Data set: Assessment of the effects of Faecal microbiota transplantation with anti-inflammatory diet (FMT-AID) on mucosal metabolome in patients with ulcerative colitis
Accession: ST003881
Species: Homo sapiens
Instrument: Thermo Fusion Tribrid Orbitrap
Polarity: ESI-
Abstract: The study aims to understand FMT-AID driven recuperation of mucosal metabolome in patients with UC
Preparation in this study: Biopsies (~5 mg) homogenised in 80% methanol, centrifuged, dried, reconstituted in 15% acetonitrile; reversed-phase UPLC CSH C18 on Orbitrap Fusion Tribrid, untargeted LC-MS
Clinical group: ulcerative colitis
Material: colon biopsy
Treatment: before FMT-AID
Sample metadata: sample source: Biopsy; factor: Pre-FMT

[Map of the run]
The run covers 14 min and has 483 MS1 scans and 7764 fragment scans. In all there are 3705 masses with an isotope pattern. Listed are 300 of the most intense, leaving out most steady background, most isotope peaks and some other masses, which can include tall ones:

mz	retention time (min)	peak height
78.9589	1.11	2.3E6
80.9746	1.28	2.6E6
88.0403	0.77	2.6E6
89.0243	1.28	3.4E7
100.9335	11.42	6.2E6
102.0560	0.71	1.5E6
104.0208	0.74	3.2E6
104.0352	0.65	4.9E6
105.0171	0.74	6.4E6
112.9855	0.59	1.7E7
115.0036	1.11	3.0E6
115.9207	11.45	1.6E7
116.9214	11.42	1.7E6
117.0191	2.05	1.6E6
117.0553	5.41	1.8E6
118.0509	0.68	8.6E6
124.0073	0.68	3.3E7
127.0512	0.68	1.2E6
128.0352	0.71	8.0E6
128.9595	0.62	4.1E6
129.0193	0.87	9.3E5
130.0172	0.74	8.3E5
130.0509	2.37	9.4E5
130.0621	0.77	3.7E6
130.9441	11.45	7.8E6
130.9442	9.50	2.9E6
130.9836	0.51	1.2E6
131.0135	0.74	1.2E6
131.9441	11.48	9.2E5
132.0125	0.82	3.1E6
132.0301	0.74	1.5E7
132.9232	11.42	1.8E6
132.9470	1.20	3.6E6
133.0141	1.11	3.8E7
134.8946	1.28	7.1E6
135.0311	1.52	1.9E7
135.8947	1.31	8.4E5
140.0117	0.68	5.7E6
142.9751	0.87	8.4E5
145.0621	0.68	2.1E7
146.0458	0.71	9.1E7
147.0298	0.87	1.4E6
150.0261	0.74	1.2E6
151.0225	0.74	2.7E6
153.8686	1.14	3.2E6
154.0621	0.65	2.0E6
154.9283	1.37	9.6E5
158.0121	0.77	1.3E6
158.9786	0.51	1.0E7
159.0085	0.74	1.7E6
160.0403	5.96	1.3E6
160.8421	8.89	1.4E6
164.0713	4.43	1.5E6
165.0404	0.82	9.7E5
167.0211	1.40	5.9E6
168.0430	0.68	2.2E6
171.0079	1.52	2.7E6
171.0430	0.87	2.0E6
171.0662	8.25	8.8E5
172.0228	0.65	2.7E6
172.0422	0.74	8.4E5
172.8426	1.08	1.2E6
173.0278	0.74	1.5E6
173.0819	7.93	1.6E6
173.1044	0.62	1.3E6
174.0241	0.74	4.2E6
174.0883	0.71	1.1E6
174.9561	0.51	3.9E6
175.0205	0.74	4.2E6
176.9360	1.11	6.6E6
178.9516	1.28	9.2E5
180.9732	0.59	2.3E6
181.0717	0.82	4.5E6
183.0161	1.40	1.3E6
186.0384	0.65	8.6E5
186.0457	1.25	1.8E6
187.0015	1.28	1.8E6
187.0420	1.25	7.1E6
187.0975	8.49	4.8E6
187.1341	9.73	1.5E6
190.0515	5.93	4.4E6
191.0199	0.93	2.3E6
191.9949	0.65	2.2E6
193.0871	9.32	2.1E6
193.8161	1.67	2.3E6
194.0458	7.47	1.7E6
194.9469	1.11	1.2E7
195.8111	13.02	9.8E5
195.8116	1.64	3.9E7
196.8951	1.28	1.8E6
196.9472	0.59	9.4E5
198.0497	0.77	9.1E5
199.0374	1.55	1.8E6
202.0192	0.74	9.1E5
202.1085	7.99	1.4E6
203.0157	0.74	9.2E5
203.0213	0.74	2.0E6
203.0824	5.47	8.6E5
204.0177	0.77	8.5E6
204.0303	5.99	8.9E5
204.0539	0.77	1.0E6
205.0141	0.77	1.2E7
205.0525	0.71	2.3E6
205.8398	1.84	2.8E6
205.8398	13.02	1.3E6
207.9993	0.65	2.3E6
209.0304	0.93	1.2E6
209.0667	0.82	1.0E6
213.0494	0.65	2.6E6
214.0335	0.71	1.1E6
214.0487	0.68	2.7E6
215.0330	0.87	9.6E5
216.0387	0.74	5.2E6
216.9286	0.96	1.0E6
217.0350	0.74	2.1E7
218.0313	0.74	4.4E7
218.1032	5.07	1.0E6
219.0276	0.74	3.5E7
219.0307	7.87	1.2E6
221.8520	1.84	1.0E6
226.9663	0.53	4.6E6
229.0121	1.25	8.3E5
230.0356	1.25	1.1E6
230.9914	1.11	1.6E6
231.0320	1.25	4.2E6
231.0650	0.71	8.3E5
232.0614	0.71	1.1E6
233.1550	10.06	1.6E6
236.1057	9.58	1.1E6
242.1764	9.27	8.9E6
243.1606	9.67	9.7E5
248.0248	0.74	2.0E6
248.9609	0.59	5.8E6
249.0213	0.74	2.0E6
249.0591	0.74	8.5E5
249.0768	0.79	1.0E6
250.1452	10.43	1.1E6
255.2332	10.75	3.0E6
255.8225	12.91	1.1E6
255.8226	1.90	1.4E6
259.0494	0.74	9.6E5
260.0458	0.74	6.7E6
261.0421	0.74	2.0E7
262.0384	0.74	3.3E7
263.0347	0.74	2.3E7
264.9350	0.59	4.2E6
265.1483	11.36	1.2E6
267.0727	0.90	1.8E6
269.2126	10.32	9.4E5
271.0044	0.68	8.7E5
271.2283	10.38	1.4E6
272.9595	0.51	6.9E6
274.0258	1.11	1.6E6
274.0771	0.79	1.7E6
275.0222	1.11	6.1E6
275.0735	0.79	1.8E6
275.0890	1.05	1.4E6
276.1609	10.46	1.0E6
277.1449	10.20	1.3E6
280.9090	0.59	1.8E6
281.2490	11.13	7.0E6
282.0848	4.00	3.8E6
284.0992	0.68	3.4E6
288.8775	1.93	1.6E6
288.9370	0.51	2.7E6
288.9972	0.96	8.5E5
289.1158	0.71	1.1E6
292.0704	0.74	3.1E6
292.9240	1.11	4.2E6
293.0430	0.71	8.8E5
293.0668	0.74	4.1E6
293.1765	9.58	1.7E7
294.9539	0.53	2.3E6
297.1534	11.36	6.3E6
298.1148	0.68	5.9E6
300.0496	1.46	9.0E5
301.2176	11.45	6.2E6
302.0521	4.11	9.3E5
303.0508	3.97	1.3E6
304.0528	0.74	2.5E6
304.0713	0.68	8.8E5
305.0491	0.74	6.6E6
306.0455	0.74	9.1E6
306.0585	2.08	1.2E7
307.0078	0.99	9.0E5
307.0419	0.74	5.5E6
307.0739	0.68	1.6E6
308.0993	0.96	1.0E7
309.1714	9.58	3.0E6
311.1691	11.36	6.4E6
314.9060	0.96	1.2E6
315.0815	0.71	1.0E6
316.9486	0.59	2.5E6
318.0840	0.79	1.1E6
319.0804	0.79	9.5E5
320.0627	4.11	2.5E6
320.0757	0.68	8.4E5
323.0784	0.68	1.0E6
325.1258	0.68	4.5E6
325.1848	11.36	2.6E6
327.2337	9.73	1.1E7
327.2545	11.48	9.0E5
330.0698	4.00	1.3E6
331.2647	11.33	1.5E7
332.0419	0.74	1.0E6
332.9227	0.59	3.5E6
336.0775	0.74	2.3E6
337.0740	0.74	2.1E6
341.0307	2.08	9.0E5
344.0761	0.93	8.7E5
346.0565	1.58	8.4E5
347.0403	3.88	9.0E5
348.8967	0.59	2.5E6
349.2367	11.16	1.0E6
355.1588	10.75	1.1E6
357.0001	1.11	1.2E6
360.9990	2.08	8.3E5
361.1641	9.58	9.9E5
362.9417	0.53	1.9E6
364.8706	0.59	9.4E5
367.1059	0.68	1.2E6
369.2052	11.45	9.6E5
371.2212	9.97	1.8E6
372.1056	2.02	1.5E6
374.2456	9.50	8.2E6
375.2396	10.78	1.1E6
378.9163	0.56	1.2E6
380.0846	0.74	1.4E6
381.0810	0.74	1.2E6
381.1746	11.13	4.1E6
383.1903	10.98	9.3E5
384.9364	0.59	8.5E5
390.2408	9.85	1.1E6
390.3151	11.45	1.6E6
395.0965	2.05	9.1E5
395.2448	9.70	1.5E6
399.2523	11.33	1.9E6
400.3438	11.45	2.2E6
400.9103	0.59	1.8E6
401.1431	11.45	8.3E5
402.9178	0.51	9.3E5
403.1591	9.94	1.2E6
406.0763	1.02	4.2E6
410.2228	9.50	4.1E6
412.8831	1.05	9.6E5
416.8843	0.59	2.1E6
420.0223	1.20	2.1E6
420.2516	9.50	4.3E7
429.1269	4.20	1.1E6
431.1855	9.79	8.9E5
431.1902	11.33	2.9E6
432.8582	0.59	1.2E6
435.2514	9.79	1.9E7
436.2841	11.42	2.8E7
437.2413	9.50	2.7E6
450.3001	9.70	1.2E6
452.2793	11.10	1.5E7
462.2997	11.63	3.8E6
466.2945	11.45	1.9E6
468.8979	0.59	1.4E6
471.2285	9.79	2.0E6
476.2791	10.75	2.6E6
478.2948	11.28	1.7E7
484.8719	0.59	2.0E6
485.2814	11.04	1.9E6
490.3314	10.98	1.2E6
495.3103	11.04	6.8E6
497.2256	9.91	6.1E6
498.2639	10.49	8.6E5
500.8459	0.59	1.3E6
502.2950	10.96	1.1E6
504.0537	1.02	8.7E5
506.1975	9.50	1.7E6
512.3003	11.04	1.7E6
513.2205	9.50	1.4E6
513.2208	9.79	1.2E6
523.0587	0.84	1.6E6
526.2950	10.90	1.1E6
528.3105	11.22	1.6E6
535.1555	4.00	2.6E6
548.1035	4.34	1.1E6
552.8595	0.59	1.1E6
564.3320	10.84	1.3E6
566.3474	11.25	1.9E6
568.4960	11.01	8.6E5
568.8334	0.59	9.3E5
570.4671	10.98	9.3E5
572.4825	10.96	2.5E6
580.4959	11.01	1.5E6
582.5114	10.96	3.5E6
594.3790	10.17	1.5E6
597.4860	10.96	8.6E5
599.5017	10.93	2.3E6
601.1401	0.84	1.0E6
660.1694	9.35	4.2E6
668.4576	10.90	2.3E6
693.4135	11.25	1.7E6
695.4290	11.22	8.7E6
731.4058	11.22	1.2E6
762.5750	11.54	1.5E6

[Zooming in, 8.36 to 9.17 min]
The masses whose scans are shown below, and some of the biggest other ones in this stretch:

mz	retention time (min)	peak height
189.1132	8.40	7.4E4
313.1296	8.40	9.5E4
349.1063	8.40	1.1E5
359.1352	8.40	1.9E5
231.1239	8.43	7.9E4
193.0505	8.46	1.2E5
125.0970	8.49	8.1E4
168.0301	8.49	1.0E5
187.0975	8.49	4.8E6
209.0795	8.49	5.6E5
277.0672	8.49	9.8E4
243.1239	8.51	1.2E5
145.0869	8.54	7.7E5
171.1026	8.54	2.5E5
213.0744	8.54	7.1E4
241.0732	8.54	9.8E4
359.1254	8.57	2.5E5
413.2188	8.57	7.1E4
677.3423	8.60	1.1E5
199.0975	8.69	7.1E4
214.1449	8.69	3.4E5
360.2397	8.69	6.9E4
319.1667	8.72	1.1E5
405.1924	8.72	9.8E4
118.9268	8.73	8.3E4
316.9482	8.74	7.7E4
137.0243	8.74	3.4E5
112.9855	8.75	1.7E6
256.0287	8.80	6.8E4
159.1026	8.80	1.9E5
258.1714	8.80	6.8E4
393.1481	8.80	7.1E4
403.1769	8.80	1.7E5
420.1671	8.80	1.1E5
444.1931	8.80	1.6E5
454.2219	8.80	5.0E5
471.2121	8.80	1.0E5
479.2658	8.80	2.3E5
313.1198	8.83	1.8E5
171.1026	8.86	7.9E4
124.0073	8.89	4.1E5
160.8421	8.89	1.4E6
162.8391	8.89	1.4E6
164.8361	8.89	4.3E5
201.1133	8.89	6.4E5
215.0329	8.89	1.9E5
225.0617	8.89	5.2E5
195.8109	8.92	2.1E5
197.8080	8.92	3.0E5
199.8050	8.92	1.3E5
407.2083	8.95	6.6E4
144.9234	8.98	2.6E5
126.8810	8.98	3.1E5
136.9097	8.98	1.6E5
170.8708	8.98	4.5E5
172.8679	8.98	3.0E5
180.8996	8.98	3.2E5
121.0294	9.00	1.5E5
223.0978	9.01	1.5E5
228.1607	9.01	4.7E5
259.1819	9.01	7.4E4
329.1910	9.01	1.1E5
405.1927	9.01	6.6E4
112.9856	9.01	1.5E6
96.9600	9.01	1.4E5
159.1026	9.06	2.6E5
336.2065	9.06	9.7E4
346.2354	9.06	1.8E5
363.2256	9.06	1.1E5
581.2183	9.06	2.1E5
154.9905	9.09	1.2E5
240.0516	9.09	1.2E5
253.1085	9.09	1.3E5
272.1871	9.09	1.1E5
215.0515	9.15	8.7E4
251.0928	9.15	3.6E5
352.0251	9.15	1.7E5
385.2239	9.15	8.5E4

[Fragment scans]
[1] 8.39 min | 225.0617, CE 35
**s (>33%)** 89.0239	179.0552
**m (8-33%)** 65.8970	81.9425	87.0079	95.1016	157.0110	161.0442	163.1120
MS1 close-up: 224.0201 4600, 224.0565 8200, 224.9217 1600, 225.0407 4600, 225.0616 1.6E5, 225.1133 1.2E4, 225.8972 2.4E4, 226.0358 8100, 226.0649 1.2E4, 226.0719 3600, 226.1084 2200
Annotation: The ion is C7H13O8-. Confidence 1.00.
Fragment ions: 87.0079 = C3H3O3- | 89.0239 = C3H5O3- | 161.0442 = C6H9O5- | 179.0552 = C6H11O6-

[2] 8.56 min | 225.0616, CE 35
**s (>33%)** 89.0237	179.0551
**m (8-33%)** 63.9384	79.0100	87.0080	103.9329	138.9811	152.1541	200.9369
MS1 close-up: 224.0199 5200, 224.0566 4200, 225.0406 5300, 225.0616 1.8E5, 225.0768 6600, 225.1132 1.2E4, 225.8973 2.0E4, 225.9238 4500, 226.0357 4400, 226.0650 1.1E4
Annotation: The ion is C7H13O8-. Confidence 1.00.
Fragment ions: 87.0080 = C3H3O3- | 89.0237 = C3H5O3- | 179.0551 = C6H11O6-

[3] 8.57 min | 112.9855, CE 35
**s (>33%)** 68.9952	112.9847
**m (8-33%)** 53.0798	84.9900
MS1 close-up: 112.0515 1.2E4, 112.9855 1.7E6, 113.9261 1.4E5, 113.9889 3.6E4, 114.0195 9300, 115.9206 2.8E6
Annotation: The ion is C2F3O2-. Confidence 0.92.
Fragment ions: 68.9952 = CF3- | 84.9900 = CF3O- | 112.9847 = precursor

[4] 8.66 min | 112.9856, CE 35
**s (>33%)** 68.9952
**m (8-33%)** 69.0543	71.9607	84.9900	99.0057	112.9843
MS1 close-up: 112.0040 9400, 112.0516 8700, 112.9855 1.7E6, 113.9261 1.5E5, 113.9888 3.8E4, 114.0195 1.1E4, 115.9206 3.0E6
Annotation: The ion is C2F3O2-. Confidence 0.97.
Fragment ions: 68.9952 = CF3- | 84.9900 = CF3O- | 112.9843 = precursor

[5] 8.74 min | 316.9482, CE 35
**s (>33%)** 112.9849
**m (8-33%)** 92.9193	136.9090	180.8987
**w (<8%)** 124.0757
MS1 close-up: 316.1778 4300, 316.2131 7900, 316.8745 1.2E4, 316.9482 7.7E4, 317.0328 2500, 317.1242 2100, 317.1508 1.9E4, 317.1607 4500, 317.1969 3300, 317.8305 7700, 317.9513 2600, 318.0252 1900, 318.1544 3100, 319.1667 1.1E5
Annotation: Reads as inorganic or metal-containing ion. Confidence 0.80.

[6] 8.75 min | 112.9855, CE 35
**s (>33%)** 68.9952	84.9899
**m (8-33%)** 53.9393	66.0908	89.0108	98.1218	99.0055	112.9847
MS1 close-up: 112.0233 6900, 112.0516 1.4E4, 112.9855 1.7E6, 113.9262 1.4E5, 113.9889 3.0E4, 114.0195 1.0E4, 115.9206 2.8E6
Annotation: The ion is C2F3O2-. Confidence 0.97.
Fragment ions: 68.9952 = CF3- | 84.9899 = CF3O- | 112.9847 = precursor

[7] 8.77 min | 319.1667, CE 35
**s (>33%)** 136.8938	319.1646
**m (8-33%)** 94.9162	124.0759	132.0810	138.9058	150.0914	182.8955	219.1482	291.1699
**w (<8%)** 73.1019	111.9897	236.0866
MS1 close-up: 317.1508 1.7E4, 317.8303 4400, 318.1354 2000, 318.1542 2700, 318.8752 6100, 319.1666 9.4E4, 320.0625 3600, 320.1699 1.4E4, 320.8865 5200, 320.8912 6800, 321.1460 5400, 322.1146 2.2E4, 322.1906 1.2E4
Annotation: C17H23N2O4-; most likely C17H24N2O4 as [M-H]-. No structure assigned. This scan alone may not settle the call. Confidence 0.92.
Fragment ions: 73.1019 = C5H13- | 124.0759 = C7H10NO- | 132.0810 = C9H10N- | 150.0914 = C9H12NO- | 219.1482 = C13H19N2O- | 291.1699 = C16H23N2O3- | 319.1646 = precursor
Chance of each structure for C17H24N2O4 [M-H]-: 16% N,1-dicyclohexyl-2,4,5-trioxopyrrolidine-3-carboxamide, O=C(NC1CCCCC1)C1C(=O)C(=O)N(C2CCCCC2)C1=O | 84% not listed

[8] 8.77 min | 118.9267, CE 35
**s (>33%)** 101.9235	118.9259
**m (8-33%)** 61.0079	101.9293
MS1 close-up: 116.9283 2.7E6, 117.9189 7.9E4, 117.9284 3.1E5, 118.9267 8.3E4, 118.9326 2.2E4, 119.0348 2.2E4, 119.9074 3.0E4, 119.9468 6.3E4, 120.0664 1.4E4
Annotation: Reads as inorganic or metal-containing ion. This scan alone may not settle the call. Confidence 0.78.

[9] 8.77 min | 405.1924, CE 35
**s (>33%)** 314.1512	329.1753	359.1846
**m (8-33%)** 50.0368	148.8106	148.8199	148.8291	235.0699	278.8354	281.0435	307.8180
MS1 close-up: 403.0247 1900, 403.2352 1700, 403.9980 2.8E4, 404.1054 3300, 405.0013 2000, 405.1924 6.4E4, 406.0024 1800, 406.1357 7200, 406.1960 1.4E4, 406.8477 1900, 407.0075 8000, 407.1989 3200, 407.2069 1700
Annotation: The ion is C22H29O7-. Confidence 0.95.
Fragment ions: 314.1512 = C19H22O4-• | 359.1846 = C21H27O5-

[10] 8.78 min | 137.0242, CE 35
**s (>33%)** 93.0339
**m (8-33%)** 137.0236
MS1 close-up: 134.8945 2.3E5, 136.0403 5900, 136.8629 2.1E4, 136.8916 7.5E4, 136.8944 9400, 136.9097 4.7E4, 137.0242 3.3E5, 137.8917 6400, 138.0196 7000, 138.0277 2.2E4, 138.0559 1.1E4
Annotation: C7H5O3-; most likely C7H6O3 as [M-H]-. No structure assigned. Confidence 0.82.
Fragment ions: 93.0339 = C6H5O- | 137.0236 = precursor
Chance of each structure for C7H6O3 [M-H]-: 28% Salicylic acid, O=C(O)c1ccccc1O | 15% 4-Hydroxybenzoic acid, O=C(O)c1ccc(O)cc1 | 9% O=C(O)C1=CC(=CO)C=C1 | 9% 3-hydroxybenzoic acid, O=C(O)c1cccc(O)c1 | 39% not listed

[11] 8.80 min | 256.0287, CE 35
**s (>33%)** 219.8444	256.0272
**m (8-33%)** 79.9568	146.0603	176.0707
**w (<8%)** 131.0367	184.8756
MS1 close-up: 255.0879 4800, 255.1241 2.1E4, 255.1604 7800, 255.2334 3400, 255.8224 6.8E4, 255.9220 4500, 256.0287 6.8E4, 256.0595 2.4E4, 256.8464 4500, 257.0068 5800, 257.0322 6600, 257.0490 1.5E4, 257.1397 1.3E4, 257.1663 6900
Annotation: Reads as inorganic or metal-containing ion. Confidence 0.65. The spectrum may be mixed.

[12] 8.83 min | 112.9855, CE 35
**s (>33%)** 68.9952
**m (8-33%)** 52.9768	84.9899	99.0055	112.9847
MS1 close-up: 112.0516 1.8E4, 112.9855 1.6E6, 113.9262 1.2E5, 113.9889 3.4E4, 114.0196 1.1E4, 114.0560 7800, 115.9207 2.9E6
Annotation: The ion is C2F3O2-. Confidence 0.97.
Fragment ions: 68.9952 = CF3- | 84.9899 = CF3O- | 112.9847 = precursor

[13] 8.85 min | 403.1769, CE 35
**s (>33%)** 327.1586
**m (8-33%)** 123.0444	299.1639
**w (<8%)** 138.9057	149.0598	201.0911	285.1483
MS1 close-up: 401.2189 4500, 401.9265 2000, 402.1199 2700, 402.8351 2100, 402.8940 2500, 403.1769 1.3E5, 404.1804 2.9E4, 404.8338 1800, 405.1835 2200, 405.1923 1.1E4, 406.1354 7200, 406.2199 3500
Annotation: The ion is C22H27O7-. Confidence 1.00.
Fragment ions: 123.0444 = C7H7O2- | 149.0598 = C9H9O2- | 201.0911 = C13H13O2- | 285.1483 = C18H21O3- | 299.1639 = C19H23O3- | 327.1586 = C20H23O4-
Chance of each structure for C21H26O5 [M+HCOO]-: 13% CC12CCC(=O)C=C1C=CC1C2C(=O)CC2(C)C1CCC2(O)C(=O)CO (in silico) | 87% not listed

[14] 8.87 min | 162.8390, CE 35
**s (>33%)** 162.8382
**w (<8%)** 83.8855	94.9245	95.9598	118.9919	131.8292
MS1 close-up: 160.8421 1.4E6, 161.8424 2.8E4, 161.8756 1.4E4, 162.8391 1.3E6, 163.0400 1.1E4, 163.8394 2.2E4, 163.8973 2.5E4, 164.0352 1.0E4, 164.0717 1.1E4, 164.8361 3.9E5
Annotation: Reads as inorganic or metal-containing ion. Confidence 0.65.

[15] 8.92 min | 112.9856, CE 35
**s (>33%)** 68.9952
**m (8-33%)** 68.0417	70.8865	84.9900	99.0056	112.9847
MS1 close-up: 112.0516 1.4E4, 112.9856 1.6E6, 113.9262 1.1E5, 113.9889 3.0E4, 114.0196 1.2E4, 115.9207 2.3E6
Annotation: The ion is C2F3O2-. Confidence 0.97.
Fragment ions: 68.9952 = CF3- | 84.9900 = CF3O- | 112.9847 = precursor

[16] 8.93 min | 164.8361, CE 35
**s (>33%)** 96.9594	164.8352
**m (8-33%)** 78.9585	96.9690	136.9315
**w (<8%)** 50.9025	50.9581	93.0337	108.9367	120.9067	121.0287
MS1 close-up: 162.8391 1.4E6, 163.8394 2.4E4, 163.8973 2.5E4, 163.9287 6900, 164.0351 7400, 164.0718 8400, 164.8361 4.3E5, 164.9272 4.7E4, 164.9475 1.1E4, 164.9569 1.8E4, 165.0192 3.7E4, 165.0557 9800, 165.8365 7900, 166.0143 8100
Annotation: Reads as inorganic or metal-containing ion. Confidence 0.80.

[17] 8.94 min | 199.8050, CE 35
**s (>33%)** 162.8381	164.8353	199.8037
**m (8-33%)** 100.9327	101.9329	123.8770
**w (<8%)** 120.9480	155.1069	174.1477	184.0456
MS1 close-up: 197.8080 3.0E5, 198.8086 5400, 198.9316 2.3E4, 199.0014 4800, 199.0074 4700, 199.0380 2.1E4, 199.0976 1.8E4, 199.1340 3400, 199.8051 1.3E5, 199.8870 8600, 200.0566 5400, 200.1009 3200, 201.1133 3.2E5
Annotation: Reads as inorganic or metal-containing ion. Confidence 0.80.

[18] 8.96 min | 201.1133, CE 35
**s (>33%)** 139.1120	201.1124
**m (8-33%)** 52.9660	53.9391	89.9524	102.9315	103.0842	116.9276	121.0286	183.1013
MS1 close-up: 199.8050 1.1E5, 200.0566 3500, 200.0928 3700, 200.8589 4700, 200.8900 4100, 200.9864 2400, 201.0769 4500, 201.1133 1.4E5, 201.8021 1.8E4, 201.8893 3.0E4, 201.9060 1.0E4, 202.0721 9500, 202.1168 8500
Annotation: The ion is C10H17O4-. Confidence 0.94.
Fragment ions: 121.0286 = C7H5O2- | 139.1120 = C9H15O- | 183.1013 = C10H15O3- | 201.1124 = precursor

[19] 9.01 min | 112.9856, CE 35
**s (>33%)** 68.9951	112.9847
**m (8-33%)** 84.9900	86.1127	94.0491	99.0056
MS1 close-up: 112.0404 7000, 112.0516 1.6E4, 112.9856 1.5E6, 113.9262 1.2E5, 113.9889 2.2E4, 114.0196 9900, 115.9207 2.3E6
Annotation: The ion is C2F3O2-. Confidence 0.97.
Fragment ions: 68.9951 = CF3- | 84.9900 = CF3O- | 112.9847 = precursor

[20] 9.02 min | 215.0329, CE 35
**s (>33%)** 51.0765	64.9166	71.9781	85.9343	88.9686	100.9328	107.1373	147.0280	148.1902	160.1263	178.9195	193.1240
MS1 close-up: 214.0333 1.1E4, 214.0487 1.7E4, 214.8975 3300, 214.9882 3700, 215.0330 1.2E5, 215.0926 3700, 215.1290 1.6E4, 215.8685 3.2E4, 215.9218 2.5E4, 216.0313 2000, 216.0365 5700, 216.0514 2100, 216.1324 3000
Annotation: Ion formula probably C5H12O7P-. This scan alone may not settle the call. Much of the strong signal is not assigned to this ion.

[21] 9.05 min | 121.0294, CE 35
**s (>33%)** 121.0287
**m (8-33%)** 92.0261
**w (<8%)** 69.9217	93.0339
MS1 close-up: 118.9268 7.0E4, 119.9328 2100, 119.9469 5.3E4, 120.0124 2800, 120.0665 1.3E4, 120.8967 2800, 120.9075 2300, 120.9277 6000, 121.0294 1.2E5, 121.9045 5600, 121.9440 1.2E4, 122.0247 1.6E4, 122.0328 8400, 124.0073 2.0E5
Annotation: C7H5O2-; most likely C7H6O2 as [M-H]-. No structure assigned. Confidence 0.80.
Fragment ions: 92.0261 = C6H4O-• | 93.0339 = C6H5O- | 121.0287 = precursor
Chance of each structure for C7H6O2 [M-H]-: 34% 4-hydroxybenzaldehyde, O=Cc1ccc(O)cc1 | 16% 2-Hydroxybenzaldehyde, O=Cc1ccccc1O | 13% 3-Hydroxybenzaldehyde, O=Cc1cccc(O)c1 | 37% not listed

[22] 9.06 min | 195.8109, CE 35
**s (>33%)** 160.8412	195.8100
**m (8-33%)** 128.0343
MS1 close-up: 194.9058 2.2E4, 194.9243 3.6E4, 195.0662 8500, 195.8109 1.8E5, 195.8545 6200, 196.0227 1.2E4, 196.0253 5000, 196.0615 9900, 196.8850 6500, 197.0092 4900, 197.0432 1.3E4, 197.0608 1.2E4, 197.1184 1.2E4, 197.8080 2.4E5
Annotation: Reads as inorganic or metal-containing ion. This scan alone may not settle the call. Confidence 0.78.

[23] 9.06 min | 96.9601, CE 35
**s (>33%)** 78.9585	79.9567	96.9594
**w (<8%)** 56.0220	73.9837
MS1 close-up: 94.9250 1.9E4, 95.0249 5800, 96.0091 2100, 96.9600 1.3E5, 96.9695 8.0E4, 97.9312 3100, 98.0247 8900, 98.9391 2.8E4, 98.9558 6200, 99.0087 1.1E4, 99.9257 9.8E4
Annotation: Reads as inorganic or metal-containing ion. Confidence 0.65.

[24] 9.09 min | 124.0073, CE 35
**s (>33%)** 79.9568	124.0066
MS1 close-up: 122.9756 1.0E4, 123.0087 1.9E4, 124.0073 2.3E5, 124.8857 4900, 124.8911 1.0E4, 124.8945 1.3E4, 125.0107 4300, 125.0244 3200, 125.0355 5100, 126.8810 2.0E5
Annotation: C2H6NO3S-; most likely C2H7NO3S as [M-H]-. No structure assigned. Confidence 0.92.
Chance of each structure for C2H7NO3S [M-H]-: 48% Taurine, NCCS(=O)(=O)O | 10% dimethylsulfamic acid, CN(C)S(=O)(=O)O | 42% not listed

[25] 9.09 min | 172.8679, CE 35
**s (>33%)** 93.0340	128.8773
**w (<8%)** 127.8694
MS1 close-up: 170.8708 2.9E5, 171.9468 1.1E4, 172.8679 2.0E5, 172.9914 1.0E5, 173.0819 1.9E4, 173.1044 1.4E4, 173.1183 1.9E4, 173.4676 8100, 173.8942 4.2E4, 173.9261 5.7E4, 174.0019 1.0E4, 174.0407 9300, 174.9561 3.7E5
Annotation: Reads as inorganic or metal-containing ion. Confidence 0.80.

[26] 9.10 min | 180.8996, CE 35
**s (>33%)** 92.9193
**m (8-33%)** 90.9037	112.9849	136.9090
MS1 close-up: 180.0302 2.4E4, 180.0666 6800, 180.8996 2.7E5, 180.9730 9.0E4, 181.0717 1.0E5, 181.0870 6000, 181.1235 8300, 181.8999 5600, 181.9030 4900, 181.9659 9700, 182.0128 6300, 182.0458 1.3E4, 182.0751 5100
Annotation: Reads as inorganic or metal-containing ion. Confidence 0.80.

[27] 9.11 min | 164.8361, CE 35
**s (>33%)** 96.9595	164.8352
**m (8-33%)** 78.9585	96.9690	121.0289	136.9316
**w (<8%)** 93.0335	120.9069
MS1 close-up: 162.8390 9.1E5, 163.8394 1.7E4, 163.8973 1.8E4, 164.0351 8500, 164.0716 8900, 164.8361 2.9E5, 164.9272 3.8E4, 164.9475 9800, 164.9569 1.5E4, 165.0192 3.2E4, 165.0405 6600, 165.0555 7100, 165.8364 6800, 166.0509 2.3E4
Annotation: Reads as inorganic or metal-containing ion. Confidence 0.80.

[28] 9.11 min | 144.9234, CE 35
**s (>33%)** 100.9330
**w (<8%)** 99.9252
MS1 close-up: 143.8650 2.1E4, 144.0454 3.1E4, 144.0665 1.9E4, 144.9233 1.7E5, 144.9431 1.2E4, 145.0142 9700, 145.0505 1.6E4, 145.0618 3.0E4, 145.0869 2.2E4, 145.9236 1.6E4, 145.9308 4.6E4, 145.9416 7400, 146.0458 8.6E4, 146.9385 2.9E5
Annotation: Reads as inorganic or metal-containing ion. Confidence 0.80.

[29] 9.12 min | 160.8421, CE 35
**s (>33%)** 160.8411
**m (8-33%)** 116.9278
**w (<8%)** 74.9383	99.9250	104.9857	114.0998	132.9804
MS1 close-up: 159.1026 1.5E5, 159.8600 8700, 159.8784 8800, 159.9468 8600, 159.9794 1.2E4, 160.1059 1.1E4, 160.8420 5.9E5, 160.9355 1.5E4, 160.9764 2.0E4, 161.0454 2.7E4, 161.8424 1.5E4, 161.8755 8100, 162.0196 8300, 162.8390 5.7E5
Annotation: Reads as inorganic or metal-containing ion. Confidence 0.80.

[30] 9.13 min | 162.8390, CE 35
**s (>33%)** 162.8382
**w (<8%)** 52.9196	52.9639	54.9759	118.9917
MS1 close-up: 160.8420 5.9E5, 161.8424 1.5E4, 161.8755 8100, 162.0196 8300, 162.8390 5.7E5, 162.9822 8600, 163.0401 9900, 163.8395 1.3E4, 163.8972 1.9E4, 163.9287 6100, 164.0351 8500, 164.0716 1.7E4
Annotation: Reads as inorganic or metal-containing ion. Confidence 0.65.

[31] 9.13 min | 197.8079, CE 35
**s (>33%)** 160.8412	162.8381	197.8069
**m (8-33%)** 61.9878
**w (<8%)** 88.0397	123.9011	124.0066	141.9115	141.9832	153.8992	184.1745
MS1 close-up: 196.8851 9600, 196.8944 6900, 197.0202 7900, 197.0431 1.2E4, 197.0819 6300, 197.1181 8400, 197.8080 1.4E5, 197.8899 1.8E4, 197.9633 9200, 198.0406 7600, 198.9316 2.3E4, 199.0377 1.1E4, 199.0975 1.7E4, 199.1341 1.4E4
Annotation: Reads as inorganic or metal-containing ion. This scan alone may not settle the call. Confidence 0.71.

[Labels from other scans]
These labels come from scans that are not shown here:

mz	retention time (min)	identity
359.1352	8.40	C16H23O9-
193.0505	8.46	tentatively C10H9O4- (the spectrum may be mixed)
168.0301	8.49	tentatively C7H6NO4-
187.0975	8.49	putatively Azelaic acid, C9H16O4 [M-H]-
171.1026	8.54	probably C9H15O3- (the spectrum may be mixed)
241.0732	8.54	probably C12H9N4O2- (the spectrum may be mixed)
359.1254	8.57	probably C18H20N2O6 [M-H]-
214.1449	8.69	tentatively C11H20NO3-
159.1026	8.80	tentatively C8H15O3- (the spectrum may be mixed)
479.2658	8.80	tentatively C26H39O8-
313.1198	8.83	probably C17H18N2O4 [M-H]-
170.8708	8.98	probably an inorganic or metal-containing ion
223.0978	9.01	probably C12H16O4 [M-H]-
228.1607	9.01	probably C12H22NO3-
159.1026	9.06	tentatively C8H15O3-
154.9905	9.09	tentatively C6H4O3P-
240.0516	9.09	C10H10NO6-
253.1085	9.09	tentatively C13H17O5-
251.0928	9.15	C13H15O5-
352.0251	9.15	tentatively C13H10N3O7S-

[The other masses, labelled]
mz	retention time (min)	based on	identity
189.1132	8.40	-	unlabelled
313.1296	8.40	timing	probably [M-H]- of the molecule that gives 359.1352 (C15H22O7)
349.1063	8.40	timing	probably [M+Cl]- of the molecule that gives 359.1352 (C15H22O7)
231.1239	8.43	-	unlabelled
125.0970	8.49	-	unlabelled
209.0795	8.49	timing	probably [M+Na-2H]- of the molecule that gives 187.0975 (putatively Azelaic acid)
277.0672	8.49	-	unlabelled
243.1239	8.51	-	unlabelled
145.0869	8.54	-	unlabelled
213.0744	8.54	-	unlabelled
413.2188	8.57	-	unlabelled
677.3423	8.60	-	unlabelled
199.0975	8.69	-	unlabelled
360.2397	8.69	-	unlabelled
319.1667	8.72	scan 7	probably C17H24N2O4 [M-H]-
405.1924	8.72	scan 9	C22H29O7-
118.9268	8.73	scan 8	probably an inorganic or metal-containing ion
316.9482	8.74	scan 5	probably an inorganic or metal-containing ion
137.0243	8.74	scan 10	probably C7H6O3 [M-H]-
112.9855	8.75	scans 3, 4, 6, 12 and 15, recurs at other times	C2F3O2- (perhaps background, or a peak's tail)
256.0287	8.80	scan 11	probably an inorganic or metal-containing ion
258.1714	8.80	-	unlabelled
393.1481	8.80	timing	probably [M+Cl]- of the molecule that gives 403.1769 (C21H26O5)
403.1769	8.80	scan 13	C22H27O7-, which with 393.1481 and 420.1671 fits [M+HCOO]- of C21H26O5
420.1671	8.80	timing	probably [M+NO3]- of the molecule that gives 403.1769 (C21H26O5)
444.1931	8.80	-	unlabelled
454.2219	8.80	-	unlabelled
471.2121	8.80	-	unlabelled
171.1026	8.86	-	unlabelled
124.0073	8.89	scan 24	probably C2H7NO3S [M-H]-
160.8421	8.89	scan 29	probably an inorganic or metal-containing ion
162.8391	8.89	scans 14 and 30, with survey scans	probably an isotope peak of 160.8421
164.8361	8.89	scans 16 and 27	probably an inorganic or metal-containing ion
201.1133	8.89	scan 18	C10H17O4-
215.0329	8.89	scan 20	tentatively C5H12O7P- (the spectrum may be mixed)
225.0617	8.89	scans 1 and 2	C7H13O8-
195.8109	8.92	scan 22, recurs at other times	probably an inorganic or metal-containing ion (perhaps background, or a peak's tail)
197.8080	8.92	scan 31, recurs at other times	probably an inorganic or metal-containing ion (perhaps background, or a peak's tail)
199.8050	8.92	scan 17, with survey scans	probably an isotope peak of 197.8080
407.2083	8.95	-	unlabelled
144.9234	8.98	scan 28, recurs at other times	probably an inorganic or metal-containing ion (perhaps background, or a peak's tail)
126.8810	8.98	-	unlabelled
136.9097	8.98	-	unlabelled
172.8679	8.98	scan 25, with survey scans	probably an isotope peak of 170.8708
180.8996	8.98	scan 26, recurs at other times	probably an inorganic or metal-containing ion (perhaps background, or a peak's tail)
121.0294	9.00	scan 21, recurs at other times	probably C7H6O2 [M-H]- (perhaps background, or a peak's tail)
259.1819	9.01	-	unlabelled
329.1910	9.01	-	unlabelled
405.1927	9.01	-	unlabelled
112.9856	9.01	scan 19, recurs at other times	C2F3O2- (perhaps background, or a peak's tail)
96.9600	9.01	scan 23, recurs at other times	probably an inorganic or metal-containing ion (perhaps background, or a peak's tail)
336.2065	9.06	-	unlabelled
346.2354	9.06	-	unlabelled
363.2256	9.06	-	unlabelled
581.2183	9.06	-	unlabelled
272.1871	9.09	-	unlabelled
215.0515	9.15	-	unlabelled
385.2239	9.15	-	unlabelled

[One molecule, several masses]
- At 8.40 min, 3 masses probably come from one molecule, C15H22O7: 359.1352 [M+HCOO]-, 313.1296 [M-H]- and 349.1063 [M+Cl]-.
- At 8.49 min, 2 masses probably come from one molecule, putatively Azelaic acid (C9H16O4): 187.0975 [M-H]- and 209.0795 [M+Na-2H]-.
- At 8.80 min, 3 masses probably come from one molecule, C21H26O5: 403.1769 [M+HCOO]-, 393.1481 [M+Cl]- and 420.1671 [M+NO3]-.